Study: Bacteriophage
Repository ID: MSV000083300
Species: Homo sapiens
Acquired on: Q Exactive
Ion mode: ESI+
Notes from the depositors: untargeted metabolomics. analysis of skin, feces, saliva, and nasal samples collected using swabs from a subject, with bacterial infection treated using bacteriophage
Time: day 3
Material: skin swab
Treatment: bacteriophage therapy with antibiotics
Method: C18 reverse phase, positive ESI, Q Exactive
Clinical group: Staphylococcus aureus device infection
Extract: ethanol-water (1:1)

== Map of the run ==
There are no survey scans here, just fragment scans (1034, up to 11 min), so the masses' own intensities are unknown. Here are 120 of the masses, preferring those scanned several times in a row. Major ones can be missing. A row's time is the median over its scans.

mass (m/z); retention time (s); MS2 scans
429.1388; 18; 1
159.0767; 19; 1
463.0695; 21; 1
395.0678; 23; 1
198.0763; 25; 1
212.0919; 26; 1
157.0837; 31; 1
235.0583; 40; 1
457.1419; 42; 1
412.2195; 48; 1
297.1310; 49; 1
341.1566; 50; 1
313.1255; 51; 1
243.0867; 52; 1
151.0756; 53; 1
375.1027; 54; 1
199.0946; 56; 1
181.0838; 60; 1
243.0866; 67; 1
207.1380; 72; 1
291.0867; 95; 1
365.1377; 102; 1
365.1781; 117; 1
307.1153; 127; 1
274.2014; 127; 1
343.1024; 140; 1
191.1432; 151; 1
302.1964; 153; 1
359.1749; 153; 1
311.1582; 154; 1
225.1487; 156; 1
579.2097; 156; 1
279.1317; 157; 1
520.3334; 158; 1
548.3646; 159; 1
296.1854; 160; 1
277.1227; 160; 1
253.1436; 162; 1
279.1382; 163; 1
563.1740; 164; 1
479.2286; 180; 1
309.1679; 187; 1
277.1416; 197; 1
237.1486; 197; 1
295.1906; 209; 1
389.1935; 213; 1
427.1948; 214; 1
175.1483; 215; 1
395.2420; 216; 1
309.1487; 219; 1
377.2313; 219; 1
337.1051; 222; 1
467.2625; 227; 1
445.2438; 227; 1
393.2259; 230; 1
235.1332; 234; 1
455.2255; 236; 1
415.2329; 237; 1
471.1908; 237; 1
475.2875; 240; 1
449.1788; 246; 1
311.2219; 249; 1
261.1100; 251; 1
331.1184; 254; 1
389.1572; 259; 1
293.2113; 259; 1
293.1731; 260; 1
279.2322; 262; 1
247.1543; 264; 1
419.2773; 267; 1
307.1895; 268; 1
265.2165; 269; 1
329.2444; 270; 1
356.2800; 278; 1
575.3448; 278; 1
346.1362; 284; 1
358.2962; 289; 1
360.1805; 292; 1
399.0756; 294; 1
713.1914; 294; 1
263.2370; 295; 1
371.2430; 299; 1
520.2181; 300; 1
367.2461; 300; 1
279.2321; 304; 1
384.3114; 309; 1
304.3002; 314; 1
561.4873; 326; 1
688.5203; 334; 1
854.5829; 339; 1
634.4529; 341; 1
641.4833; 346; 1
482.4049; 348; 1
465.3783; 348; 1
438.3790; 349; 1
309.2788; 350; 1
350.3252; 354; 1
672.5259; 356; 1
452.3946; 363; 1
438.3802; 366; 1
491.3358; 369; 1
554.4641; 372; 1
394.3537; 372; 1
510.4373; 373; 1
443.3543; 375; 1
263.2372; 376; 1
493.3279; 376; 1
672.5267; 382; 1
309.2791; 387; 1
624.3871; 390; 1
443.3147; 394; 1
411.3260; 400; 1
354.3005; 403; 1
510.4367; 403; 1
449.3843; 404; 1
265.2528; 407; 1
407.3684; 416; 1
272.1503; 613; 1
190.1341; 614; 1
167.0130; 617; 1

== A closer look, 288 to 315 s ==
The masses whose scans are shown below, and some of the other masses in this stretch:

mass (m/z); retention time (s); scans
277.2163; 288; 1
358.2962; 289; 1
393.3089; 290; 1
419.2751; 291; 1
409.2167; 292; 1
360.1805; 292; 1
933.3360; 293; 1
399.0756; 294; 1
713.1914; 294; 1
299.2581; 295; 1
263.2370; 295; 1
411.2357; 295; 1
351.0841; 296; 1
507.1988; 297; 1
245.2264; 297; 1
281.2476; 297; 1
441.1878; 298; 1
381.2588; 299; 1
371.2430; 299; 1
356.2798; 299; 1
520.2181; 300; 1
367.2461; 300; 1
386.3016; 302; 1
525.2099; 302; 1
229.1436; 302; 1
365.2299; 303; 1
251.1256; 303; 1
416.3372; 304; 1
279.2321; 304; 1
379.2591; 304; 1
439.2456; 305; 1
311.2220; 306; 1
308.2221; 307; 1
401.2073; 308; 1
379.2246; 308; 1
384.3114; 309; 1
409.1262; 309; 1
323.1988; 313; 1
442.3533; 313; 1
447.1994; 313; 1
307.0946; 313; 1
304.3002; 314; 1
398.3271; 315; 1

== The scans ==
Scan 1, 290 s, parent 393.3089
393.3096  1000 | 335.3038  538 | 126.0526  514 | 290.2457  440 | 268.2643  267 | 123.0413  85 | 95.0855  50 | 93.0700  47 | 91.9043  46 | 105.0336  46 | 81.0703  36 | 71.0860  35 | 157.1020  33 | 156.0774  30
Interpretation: [M+Na]+ of C21H42N2O3; probably Myristamidopropyl betaine, CCCCCCCCCCCCCC(=O)NCCC[N+](C)(C)CC(=O)[O-] or a near isomer. (p = 0.72).
Peak formulas, by exact mass:
- 393.3096 C21H42N2NaO3+ (precursor)
- 335.3038 C19H40N2NaO+ (loss of C2H2O2)
- 290.2457 C17H33NNaO+
- 268.2643 C17H34NO+
- 157.1020 C12H13+
- 126.0526 C4H9NNaO2+
- 123.0413 C5H8NaO2+
- 105.0336 C7H5O+
- 95.0855 C7H11+
- 93.0700 C7H9+
- 81.0703 C6H9+
- 71.0860 C5H11+

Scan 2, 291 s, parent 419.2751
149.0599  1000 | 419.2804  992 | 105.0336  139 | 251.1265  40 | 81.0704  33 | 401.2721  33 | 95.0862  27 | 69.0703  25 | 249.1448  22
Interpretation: Candidate ion formulas, none certain: C20H39N2O7+, score 0.37. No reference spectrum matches.

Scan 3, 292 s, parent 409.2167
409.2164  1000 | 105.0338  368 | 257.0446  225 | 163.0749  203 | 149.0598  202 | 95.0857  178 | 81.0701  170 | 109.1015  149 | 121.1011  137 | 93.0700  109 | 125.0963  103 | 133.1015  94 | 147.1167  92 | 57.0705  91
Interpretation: Fragments with one fitting formula: 147.1167 C11H15+, 133.1015 C10H13+, 125.0963 C8H13O+, 121.1011 C9H13+, 109.1015 C8H13+, 95.0857 C7H11+, 93.0700 C7H9+, 81.0701 C6H9+. Formula: undetermined. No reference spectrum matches.

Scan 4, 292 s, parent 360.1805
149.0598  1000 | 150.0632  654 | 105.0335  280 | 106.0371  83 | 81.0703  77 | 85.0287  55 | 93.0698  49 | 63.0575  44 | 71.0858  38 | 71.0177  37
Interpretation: Tentative composition C20H26NO5+. (p = 0.53).
Peak formulas, by exact mass:
- 149.0598 C9H9O2+
- 105.0335 C7H5O+
- 93.0698 C7H9+
- 85.0287 C4H5O2+
- 81.0703 C6H9+

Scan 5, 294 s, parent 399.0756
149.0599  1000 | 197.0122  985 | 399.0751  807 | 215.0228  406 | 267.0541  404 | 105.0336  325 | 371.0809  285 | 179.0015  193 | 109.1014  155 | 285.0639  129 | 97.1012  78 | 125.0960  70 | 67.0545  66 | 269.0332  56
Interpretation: Precursor loses CO to 371.0809. Fragments with one fitting formula: 125.0960 C8H13O+, 109.1014 C8H13+, 97.1012 C7H13+, 67.0545 C5H7+. Candidate ion formulas, none certain: C17H19O9S+, score 0.28. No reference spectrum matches.

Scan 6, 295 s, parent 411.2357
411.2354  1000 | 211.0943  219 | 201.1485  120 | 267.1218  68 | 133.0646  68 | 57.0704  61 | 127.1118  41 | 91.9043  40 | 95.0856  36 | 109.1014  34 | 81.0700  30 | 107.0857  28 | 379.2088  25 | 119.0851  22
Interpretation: Tentative composition C20H36NaO7+.
Peak formulas, by exact mass:
- 411.2354 C20H36NaO7+ (precursor)
- 379.2088 C19H32NaO6+ (loss of CH4O)
- 211.0943 C9H16NaO4+
- 201.1485 C11H21O3+
- 133.0646 C9H9O+
- 127.1118 C8H15O+
- 119.0851 C9H11+
- 109.1014 C8H13+
- 107.0857 C8H11+
- 95.0856 C7H11+
- 81.0700 C6H9+
- 57.0704 C4H9+

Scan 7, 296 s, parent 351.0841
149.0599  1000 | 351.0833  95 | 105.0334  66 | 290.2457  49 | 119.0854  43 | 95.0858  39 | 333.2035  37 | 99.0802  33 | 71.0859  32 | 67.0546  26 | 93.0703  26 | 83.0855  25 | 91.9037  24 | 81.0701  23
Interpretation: Tentative composition C18H16NaO6+. (p = 0.57).
Peak formulas, by exact mass:
- 351.0833 C18H16NaO6+ (precursor)
- 149.0599 C9H9O2+
- 119.0854 C9H11+
- 105.0334 C7H5O+

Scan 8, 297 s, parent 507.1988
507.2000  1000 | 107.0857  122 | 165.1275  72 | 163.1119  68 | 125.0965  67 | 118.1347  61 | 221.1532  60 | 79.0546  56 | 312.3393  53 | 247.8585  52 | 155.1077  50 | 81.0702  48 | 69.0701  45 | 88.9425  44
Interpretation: Tentative composition C27H32NaO8+. Another ion of the same compound would help confirm this. (p = 0.60).
Peak formulas, by exact mass:
- 507.2000 C27H32NaO8+ (precursor)
- 221.1532 C14H21O2+
- 165.1275 C11H17O+
- 163.1119 C11H15O+
- 155.1077 C9H15O2+
- 125.0965 C8H13O+
- 107.0857 C8H11+
- 81.0702 C6H9+
- 79.0546 C6H7+
- 69.0701 C5H9+

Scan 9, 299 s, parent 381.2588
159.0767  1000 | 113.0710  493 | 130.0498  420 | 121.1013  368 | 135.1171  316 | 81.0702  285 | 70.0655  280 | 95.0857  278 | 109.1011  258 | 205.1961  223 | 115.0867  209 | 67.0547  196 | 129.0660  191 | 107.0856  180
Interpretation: Fragments with one fitting formula: 159.0767 C6H11N2O3+, 135.1171 C10H15+, 130.0498 C5H8NO3+, 129.0660 C5H9N2O2+, 121.1013 C9H13+, 115.0867 C5H11N2O+, 113.0710 C5H9N2O+, 109.1011 C8H13+, 107.0856 C8H11+, 95.0857 C7H11+, 81.0702 C6H9+, 70.0655 C4H8N+, 67.0547 C5H7+. Commonly read as 70.0655 (proline immonium), though other structures fit. Formula: undetermined. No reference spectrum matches.

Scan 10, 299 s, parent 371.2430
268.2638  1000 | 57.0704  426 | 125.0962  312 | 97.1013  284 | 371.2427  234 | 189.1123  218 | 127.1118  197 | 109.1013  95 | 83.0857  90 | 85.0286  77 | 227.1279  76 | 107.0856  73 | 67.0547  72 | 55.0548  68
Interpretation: Tentative composition C20H35O6+. (p = 0.77).
Peak formulas, by exact mass:
- 371.2427 C20H35O6+ (precursor)
- 227.1279 C12H19O4+
- 189.1123 C9H17O4+
- 127.1118 C8H15O+
- 125.0962 C8H13O+
- 109.1013 C8H13+
- 107.0856 C8H11+
- 97.1013 C7H13+
- 85.0286 C4H5O2+
- 83.0857 C6H11+
- 67.0547 C5H7+
- 57.0704 C4H9+
- 55.0548 C4H7+

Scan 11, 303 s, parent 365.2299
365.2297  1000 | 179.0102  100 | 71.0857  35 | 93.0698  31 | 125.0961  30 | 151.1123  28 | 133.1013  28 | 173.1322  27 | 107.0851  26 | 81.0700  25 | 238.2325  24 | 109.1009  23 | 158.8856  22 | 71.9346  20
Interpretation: Tentative composition C19H34NaO5+. A better scan would help confirm this. (p = 0.69).
Peak formulas, by exact mass:
- 365.2297 C19H34NaO5+ (precursor)
- 173.1322 C13H17+
- 151.1123 C10H15O+
- 133.1013 C10H13+
- 125.0961 C8H13O+
- 109.1009 C8H13+
- 107.0851 C8H11+
- 93.0698 C7H9+
- 81.0700 C6H9+
- 71.0857 C5H11+

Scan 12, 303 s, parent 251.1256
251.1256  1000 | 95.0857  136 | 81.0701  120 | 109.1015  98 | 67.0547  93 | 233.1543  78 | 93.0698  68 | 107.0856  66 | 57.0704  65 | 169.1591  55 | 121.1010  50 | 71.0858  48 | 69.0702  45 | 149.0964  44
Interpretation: Ion C12H20NaO4+, likely [M+Na]+ of C12H20O4; structure open. (p = 0.89).
Peak formulas, by exact mass:
- 251.1256 C12H20NaO4+ (precursor)
- 149.0964 C10H13O+
- 121.1010 C9H13+
- 109.1015 C8H13+
- 107.0856 C8H11+
- 95.0857 C7H11+
- 93.0698 C7H9+
- 81.0701 C6H9+
- 71.0858 C5H11+
- 69.0702 C5H9+
- 67.0547 C5H7+
- 57.0704 C4H9+

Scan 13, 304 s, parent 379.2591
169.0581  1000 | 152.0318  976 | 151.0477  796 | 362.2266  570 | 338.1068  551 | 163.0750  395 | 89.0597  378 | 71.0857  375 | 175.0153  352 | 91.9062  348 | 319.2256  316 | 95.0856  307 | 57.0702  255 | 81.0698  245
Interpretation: Fragments with one fitting formula: 95.0856 C7H11+, 89.0597 C4H9O2+, 81.0698 C6H9+, 71.0857 C5H11+, 57.0702 C4H9+. Commonly read as 89.0597 (polyethylene glycol unit), though other structures fit. Formula: undetermined. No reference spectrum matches.

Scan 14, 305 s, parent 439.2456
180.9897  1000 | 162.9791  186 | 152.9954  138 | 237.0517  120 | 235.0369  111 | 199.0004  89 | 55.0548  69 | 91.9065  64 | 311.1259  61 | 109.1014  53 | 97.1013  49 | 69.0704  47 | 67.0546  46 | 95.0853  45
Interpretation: Ion C20H40O8P+, likely [M+H]+ of C20H39O8P; structure open. (p = 0.76).
Chance of each structure for C20H39O8P [M+H]+:
- CCCCOC(=O)C(CC(=O)OCCCCO)P(=O)(OCCCC)OCCCC (in silico) 12%
- CCCCOC(=O)C(CC(=O)OCC(O)CC)P(=O)(OCCCC)OCCCC (in silico) 3%
- none of these 85%
Peak formulas, by exact mass:
- 311.1259 C12H24O7P+
- 237.0517 C8H14O6P+
- 235.0369 C8H12O6P+
- 199.0004 C4H8O7P+
- 180.9897 C4H6O6P+
- 162.9791 C4H4O5P+
- 152.9954 C3H6O5P+
- 109.1014 C8H13+
- 97.1013 C7H13+
- 95.0853 C7H11+
- 69.0704 C5H9+
- 67.0546 C5H7+
- 55.0548 C4H7+

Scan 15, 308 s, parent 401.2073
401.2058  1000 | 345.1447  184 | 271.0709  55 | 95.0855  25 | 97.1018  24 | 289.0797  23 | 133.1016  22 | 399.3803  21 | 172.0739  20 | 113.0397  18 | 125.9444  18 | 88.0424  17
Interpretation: Tentative composition C22H29N2O5+. Another ion of the same compound would help confirm this. (p = 0.59).
Peak formulas, by exact mass:
- 401.2058 C22H29N2O5+ (precursor)
- 345.1447 C18H21N2O5+ (loss of C4H8)
- 271.0709 C14H11N2O4+
- 133.1016 C10H13+
- 113.0397 C9H5+
- 97.1018 C7H13+
- 95.0855 C7H11+

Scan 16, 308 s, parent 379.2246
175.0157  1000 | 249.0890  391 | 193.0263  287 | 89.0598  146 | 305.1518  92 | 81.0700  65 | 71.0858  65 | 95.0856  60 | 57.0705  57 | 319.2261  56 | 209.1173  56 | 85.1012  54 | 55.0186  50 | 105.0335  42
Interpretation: Fragments with one fitting formula: 95.0856 C7H11+, 89.0598 C4H9O2+, 85.1012 C6H13+, 81.0700 C6H9+, 71.0858 C5H11+. Candidate ion formulas, none certain: C18H36O6P+, score 0.32. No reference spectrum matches.

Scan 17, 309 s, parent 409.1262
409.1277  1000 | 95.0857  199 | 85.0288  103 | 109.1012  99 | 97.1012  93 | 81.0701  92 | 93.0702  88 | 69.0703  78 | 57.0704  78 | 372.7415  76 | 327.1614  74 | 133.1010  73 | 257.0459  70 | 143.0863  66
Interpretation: Tentative composition C21H22NaO7+. (p = 0.69).
Peak formulas, by exact mass:
- 409.1277 C21H22NaO7+ (precursor)
- 143.0863 C11H11+
- 133.1010 C10H13+
- 109.1012 C8H13+
- 97.1012 C7H13+
- 95.0857 C7H11+
- 93.0702 C7H9+
- 85.0288 C4H5O2+
- 81.0701 C6H9+
- 69.0703 C5H9+
- 57.0704 C4H9+

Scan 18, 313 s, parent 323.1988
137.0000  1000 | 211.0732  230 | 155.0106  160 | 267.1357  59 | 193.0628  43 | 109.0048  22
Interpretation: [M+H]+ of C15H31O5P, probably butyl 3-dibutoxyphosphorylpropanoate, CCCCOC(=O)CCP(=O)(OCCCC)OCCCC. (p = 0.73). Class: Organic phosphonic acids and derivatives.
Chance of each structure for C15H31O5P [M+H]+:
- butyl 3-dibutoxyphosphorylpropanoate, CCCCOC(=O)CCP(=O)(OCCCC)OCCCC 73%
- none of these 27%
Peak formulas, by exact mass:
- 267.1357 C11H24O5P+ (loss of C4H8)
- 211.0732 C7H16O5P+
- 193.0628 C7H14O4P+
- 155.0106 C3H8O5P+
- 137.0000 C3H6O4P+

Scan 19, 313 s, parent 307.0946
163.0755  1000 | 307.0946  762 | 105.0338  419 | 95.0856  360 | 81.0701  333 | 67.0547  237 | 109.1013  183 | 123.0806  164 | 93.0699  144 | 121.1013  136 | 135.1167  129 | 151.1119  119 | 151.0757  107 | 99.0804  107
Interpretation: Ion C17H16NaO4+, likely [M+Na]+ of C17H16O4; structure open. (p = 0.87).
Chance of each structure for C17H16O4 [M+Na]+:
- CC(COC(=O)c1ccccc1)OC(=O)c1ccccc1 47%
- 3-benzoyloxypropyl benzoate, O=C(OCCCOC(=O)c1ccccc1)c1ccccc1 14%
- none of these 39%
Peak formulas, by exact mass:
- 307.0946 C17H16NaO4+ (precursor)
- 163.0755 C10H11O2+
- 151.0757 C9H11O2+
- 123.0806 C8H11O+
- 121.1013 C9H13+
- 105.0338 C7H5O+
- 99.0804 C6H11O+
- 95.0856 C7H11+
- 93.0699 C7H9+
- 81.0701 C6H9+
- 67.0547 C5H7+

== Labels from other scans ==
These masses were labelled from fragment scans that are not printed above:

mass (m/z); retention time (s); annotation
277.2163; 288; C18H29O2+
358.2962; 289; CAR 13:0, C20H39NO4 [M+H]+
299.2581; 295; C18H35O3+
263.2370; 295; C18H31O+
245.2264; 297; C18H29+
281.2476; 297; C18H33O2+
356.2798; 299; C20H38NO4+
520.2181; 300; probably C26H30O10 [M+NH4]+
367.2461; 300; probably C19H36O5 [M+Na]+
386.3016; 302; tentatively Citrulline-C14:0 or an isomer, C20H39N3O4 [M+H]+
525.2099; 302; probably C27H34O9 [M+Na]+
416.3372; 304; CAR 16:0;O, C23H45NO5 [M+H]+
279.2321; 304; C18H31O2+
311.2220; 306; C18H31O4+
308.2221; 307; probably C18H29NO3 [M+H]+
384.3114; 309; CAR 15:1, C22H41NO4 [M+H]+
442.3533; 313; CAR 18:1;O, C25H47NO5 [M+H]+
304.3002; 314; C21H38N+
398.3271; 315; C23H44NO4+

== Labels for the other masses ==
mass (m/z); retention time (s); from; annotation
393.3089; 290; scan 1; likely Myristamidopropyl betaine or an isomer, C21H42N2O3 [M+Na]+, usually a lab contaminant
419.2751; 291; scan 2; unlabelled
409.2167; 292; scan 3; unlabelled
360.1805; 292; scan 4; tentatively C20H26NO5+
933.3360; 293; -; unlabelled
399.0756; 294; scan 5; unlabelled
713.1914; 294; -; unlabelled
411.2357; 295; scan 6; tentatively C20H36NaO7+
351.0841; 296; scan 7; tentatively C18H16NaO6+
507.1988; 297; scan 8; tentatively C27H32NaO8+
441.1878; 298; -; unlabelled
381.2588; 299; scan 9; unlabelled
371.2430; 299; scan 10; tentatively C20H35O6+
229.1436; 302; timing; probably [M+H]+ of the molecule that gives 251.1256 (C12H20O4)
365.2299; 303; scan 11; tentatively C19H34NaO5+
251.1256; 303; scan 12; probably C12H20O4 [M+Na]+
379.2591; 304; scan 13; unlabelled
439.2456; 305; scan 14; probably C20H39O8P [M+H]+
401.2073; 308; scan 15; tentatively C22H29N2O5+
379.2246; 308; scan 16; unlabelled
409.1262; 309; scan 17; tentatively C21H22NaO7+
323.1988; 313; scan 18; likely butyl 3-dibutoxyphosphorylpropanoate, C15H31O5P [M+H]+, usually a lab contaminant
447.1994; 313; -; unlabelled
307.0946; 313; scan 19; probably C17H16O4 [M+Na]+

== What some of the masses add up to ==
- At 303 s, 2 masses probably come from one molecule, C12H20O4: 251.1256 [M+Na]+ and 229.1436 [M+H]+.